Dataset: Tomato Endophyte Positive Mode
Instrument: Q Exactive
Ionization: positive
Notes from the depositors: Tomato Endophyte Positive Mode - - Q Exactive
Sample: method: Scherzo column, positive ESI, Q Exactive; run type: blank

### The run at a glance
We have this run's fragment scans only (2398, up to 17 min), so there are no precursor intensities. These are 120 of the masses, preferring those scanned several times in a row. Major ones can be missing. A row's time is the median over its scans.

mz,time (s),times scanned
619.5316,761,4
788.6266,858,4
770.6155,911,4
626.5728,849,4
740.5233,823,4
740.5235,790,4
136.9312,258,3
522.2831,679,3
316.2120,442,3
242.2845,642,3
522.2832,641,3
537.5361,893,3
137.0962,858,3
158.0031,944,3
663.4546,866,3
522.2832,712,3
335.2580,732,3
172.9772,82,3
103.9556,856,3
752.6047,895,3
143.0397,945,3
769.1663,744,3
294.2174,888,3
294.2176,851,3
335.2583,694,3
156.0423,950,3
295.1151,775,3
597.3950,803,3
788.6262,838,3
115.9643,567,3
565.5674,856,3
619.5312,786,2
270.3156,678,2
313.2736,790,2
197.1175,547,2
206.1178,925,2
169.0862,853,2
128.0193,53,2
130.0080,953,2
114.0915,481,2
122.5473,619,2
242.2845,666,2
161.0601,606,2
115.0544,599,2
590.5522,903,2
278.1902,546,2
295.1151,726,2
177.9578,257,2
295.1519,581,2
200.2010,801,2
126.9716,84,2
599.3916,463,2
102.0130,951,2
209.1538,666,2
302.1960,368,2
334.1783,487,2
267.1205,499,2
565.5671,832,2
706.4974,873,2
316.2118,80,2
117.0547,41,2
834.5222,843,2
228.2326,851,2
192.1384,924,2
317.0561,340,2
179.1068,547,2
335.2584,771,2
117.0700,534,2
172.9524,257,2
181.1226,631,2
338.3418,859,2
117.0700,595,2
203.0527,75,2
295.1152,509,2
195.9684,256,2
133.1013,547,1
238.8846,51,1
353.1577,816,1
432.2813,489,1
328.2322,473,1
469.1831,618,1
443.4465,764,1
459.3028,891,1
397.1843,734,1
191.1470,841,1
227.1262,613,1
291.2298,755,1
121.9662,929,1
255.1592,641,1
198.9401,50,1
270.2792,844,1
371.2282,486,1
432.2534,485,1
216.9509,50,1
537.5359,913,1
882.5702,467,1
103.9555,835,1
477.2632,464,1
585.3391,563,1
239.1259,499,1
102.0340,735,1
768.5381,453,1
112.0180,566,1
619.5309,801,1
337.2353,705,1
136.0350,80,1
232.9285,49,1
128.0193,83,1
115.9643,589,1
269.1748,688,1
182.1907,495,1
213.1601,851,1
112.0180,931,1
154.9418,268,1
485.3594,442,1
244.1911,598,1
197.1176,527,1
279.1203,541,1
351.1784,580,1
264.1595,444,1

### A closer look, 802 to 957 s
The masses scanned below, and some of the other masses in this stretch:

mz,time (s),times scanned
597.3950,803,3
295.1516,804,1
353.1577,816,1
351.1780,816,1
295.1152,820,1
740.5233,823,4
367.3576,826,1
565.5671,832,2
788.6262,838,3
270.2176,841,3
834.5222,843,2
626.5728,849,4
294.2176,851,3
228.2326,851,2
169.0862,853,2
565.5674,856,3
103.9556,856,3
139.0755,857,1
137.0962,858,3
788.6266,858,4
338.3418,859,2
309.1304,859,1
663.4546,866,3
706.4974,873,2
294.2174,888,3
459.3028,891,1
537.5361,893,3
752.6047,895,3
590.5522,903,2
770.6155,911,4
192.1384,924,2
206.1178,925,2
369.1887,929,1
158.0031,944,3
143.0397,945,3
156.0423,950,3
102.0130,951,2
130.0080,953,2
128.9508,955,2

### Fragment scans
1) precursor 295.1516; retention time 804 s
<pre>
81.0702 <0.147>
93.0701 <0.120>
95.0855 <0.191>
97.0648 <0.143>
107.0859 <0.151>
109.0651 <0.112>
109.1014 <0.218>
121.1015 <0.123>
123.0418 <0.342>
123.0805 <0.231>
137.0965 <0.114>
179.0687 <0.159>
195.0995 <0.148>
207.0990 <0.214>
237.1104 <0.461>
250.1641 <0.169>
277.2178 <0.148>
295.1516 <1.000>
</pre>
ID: C14H24NaO5+; most likely C14H24O5 as [M+Na]+. No structure assigned. Estimated probability 0.72.
Peak formulas, by exact mass: 295.1516 precursor; 237.1104 C11H18NaO4+ loss of C3H6O; 207.0990 C10H16NaO3+ loss of C4H8O2; 195.0995 C9H16NaO3+; 179.0687 C8H12NaO3+; 137.0965 C9H13O+; 123.0805 C8H11O+; 123.0418 C5H8NaO2+; 121.1015 C9H13+; 109.1014 C8H13+; 109.0651 C7H9O+; 107.0859 C8H11+; 97.0648 C6H9O+; 95.0855 C7H11+; 93.0701 C7H9+; 81.0702 C6H9+

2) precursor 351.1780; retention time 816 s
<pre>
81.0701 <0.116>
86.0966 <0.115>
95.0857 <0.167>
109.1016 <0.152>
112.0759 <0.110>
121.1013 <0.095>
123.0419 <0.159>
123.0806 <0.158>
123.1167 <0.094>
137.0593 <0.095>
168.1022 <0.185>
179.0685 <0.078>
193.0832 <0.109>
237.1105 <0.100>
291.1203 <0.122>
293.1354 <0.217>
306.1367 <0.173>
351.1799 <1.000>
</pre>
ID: By mass alone: 123.1167 C9H15+, 121.1013 C9H13+, 109.1016 C8H13+, 95.0857 C7H11+, 86.0966 C5H12N+, 81.0701 C6H9+. Commonly read as 86.0966 (leucine or isoleucine immonium), though other structures fit. Formula: undetermined. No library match.

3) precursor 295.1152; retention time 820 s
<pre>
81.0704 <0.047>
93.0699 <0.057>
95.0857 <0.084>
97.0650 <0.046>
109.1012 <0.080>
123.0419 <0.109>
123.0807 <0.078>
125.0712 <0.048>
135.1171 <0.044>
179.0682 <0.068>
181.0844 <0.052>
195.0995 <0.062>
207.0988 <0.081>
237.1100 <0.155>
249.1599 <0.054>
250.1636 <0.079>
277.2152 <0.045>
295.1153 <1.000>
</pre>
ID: Best ion formula, uncertain: C13H20NaO6+. This scan alone may not settle the call. Estimated probability 0.80.
Peak formulas, by exact mass: 295.1153 precursor; 237.1100 C11H18NaO4+ loss of C2H2O2; 207.0988 C10H16NaO3+ loss of C3H4O3; 195.0995 C9H16NaO3+; 181.0844 C8H14NaO3+; 179.0682 C8H12NaO3+; 135.1171 C10H15+; 123.0807 C8H11O+; 123.0419 C5H8NaO2+; 109.1012 C8H13+; 97.0650 C6H9O+; 95.0857 C7H11+; 93.0699 C7H9+; 81.0704 C6H9+

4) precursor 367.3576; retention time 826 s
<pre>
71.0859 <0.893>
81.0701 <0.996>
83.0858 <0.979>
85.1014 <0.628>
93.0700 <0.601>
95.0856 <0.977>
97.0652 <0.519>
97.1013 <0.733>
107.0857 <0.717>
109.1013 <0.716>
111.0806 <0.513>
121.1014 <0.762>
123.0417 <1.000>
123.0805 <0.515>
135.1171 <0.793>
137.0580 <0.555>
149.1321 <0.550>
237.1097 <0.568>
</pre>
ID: Composition C24H47O2+; not identified further. Estimated probability 0.96.
Peak formulas, by exact mass: 149.1321 C11H17+; 135.1171 C10H15+; 123.0805 C8H11O+; 121.1014 C9H13+; 111.0806 C7H11O+; 109.1013 C8H13+; 107.0857 C8H11+; 97.1013 C7H13+; 97.0652 C6H9O+; 95.0856 C7H11+; 93.0700 C7H9+; 85.1014 C6H13+; 83.0858 C6H11+; 81.0701 C6H9+; 71.0859 C5H11+

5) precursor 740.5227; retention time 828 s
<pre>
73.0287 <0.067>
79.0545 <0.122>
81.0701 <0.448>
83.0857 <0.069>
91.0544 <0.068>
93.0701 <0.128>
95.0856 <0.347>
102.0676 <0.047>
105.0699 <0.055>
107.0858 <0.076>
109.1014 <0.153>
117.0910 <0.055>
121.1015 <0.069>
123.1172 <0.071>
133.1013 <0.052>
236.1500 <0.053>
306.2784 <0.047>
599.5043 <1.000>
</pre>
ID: phosphatidylethanolamine; PE 36:4; C41H74NO8P; [M+H]+.
Peak formulas, by exact mass: 599.5043 C39H67O4+; 306.2784 C20H36NO+; 236.1500 C10H22NO5+; 133.1013 C10H13+; 123.1172 C9H15+; 121.1015 C9H13+; 117.0910 C6H13O2+; 109.1014 C8H13+; 107.0858 C8H11+; 105.0699 C8H9+; 95.0856 C7H11+; 93.0701 C7H9+; 91.0544 C7H7+; 83.0857 C6H11+; 81.0701 C6H9+; 79.0545 C6H7+; 73.0287 C3H5O2+

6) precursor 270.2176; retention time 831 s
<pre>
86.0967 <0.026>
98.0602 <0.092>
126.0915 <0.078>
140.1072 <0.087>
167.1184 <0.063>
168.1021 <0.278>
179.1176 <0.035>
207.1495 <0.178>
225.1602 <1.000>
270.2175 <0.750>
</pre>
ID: C14H28N3O2+; most likely C14H27N3O2 as [M+H]+. No structure assigned. Estimated probability 0.90.
Peak formulas, by exact mass: 270.2175 precursor; 225.1602 C12H21N2O2+ loss of C2H7N; 207.1495 C12H19N2O+; 168.1021 C9H14NO2+; 167.1184 C9H15N2O+; 140.1072 C8H14NO+; 126.0915 C7H12NO+; 98.0602 C5H8NO+

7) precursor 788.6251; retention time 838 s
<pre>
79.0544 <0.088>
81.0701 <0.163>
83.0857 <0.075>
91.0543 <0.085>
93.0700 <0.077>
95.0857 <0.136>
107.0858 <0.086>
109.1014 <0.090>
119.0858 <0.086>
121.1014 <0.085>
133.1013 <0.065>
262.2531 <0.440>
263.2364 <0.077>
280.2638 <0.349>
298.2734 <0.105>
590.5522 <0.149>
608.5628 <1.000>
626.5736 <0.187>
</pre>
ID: Tentatively the lipid HexCer 38:1;O4 (C44H85NO10, [M+H]+). Estimated probability 0.54.
Peak formulas, by exact mass: 626.5736 C38H76NO5+; 608.5628 C38H74NO4+; 590.5522 C38H72NO3+; 298.2734 C18H36NO2+; 280.2638 C18H34NO+; 263.2364 C18H31O+; 262.2531 C18H32N+; 133.1013 C10H13+; 121.1014 C9H13+; 119.0858 C9H11+; 109.1014 C8H13+; 107.0858 C8H11+; 95.0857 C7H11+; 93.0700 C7H9+; 91.0543 C7H7+; 83.0857 C6H11+; 81.0701 C6H9+; 79.0544 C6H7+

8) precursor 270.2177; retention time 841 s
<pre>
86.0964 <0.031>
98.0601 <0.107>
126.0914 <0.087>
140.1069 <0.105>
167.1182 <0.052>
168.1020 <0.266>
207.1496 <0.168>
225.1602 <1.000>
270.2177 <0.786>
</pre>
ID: C14H28N3O2+; most likely C14H27N3O2 as [M+H]+. No structure assigned. Estimated probability 0.90.
Peak formulas, by exact mass: 270.2177 precursor; 225.1602 C12H21N2O2+ loss of C2H7N; 207.1496 C12H19N2O+; 168.1020 C9H14NO2+; 167.1182 C9H15N2O+; 140.1069 C8H14NO+; 126.0914 C7H12NO+; 98.0601 C5H8NO+

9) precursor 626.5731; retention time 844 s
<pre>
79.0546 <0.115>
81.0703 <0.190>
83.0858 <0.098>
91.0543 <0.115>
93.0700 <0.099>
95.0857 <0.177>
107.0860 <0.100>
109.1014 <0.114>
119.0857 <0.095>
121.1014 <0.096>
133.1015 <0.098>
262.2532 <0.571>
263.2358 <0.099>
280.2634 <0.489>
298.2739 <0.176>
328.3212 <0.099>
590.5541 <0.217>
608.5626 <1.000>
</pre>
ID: Composition C38H76NO5+; not identified further. Estimated probability 1.00. Class: Sphingolipids.
Peak formulas, by exact mass: 608.5626 C38H74NO4+ loss of H2O; 590.5541 C38H72NO3+ loss of 2 H2O; 328.3212 C20H42NO2+; 298.2739 C18H36NO2+; 280.2634 C18H34NO+; 263.2358 C18H31O+; 262.2532 C18H32N+; 133.1015 C10H13+; 121.1014 C9H13+; 119.0857 C9H11+; 109.1014 C8H13+; 107.0860 C8H11+; 95.0857 C7H11+; 93.0700 C7H9+; 91.0543 C7H7+; 83.0858 C6H11+; 81.0703 C6H9+; 79.0546 C6H7+

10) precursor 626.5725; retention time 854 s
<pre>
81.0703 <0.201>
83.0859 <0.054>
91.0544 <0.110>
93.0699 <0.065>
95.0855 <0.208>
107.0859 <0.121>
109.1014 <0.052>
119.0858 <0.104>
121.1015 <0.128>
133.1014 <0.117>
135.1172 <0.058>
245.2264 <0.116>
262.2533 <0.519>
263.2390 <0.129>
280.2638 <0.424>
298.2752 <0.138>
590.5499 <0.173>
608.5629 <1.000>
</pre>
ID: Composition C38H76NO5+; not identified further. Estimated probability 1.00. Class: Sphingolipids.
Peak formulas, by exact mass: 608.5629 C38H74NO4+ loss of H2O; 590.5499 C38H72NO3+ loss of 2 H2O; 298.2752 C18H36NO2+; 280.2638 C18H34NO+; 263.2390 C18H31O+; 262.2533 C18H32N+; 245.2264 C18H29+; 135.1172 C10H15+; 133.1014 C10H13+; 121.1015 C9H13+; 119.0858 C9H11+; 109.1014 C8H13+; 107.0859 C8H11+; 95.0855 C7H11+; 93.0699 C7H9+; 91.0544 C7H7+; 83.0859 C6H11+; 81.0703 C6H9+

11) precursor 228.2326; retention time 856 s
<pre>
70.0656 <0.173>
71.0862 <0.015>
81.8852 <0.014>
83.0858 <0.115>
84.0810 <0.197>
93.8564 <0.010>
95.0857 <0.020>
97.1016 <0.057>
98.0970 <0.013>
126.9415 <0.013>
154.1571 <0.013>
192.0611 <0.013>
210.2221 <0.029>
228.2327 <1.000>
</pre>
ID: C14H30NO+; most likely C14H29NO as [M+H]+. No structure assigned. Estimated probability 0.96.
Peak formulas, by exact mass: 228.2327 precursor; 210.2221 C14H28N+ loss of H2O; 98.0970 C6H12N+; 97.1016 C7H13+; 95.0857 C7H11+; 84.0810 C5H10N+; 83.0858 C6H11+; 71.0862 C5H11+; 70.0656 C4H8N+
Chance of each structure for C14H29NO [M+H]+: N-tetradecylidenehydroxylamine, CCCCCCCCCCCCCC=NO: 15%; none of these: 85%

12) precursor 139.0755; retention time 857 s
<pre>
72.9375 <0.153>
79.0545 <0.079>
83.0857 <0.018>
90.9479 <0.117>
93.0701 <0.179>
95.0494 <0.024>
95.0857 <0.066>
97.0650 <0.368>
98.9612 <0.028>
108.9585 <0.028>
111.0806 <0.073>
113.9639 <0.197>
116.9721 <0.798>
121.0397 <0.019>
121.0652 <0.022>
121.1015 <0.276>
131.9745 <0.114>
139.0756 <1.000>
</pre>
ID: Composition C8H11O2+; not identified further.

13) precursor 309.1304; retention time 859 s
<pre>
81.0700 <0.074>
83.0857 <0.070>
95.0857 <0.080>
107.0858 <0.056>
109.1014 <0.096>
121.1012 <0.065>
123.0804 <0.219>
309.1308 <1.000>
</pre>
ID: Best ion formula, uncertain: C11H21N2O8+. This spectrum alone may not be enough to confirm it. Estimated probability 0.64.
Peak formulas, by exact mass: 309.1308 precursor; 123.0804 C8H11O+; 121.1012 C9H13+; 109.1014 C8H13+; 107.0858 C8H11+; 95.0857 C7H11+; 83.0857 C6H11+; 81.0700 C6H9+
Chance of each structure for C11H20N2O8 [M+H]+: NC(=O)CCC(NCC(=O)C(O)C(O)C(O)CO)C(=O)O: 26%; none of these: 74%

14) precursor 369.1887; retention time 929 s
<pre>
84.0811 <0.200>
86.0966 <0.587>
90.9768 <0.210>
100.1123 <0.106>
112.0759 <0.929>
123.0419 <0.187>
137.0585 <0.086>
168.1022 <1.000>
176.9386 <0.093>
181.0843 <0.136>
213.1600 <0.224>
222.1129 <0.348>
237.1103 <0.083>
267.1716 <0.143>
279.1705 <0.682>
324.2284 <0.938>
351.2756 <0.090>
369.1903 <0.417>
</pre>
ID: By mass alone: 100.1123 C6H14N+, 86.0966 C5H12N+, 84.0811 C5H10N+. Commonly read as 86.0966 (leucine or isoleucine immonium), 84.0811 (lysine or pipecolate immonium), though other structures fit. Formula: undetermined. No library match.

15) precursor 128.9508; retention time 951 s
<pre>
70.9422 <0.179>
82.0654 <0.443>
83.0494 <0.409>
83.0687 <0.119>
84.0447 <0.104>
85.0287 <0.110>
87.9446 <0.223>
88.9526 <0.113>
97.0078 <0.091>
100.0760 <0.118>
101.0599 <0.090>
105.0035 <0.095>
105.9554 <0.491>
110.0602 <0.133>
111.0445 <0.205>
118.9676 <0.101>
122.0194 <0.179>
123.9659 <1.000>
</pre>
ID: Formula: undetermined. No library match.

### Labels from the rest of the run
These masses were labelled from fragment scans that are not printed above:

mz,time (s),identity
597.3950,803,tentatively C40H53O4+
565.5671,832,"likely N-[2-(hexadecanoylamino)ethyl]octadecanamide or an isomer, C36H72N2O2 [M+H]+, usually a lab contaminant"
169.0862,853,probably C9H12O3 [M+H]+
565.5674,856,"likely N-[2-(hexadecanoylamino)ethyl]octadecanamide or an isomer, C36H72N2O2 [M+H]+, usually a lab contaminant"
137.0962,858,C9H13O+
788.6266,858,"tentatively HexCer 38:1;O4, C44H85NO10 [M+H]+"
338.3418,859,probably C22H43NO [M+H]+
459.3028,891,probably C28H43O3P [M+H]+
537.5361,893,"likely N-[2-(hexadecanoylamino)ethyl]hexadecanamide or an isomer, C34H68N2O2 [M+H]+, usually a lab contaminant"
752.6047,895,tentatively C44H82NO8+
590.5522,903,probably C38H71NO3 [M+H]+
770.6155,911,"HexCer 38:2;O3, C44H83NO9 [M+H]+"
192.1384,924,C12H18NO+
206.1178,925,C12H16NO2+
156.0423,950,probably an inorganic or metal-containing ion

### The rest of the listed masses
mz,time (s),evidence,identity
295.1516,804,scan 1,probably C14H24O5 [M+Na]+
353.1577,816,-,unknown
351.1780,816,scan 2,unknown
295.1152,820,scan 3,tentatively C13H20NaO6+
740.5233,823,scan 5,"PE 36:4, C41H74NO8P [M+H]+"
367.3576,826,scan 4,C24H47O2+
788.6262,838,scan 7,"tentatively HexCer 38:1;O4, C44H85NO10 [M+H]+"
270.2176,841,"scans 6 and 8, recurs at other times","probably C14H27N3O2 [M+H]+ (perhaps background, or a peak's tail)"
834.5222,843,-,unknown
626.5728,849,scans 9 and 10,C38H76NO5+
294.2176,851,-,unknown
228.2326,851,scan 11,probably C14H29NO [M+H]+
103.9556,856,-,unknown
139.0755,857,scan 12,probably C8H11O2+
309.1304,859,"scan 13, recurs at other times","tentatively C11H21N2O8+ (perhaps background, or a peak's tail)"
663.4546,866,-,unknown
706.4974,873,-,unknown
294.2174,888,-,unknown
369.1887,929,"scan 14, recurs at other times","unknown (perhaps background, or a peak's tail)"
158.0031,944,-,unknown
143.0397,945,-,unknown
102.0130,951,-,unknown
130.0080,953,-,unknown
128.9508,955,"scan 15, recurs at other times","unknown (perhaps background, or a peak's tail)"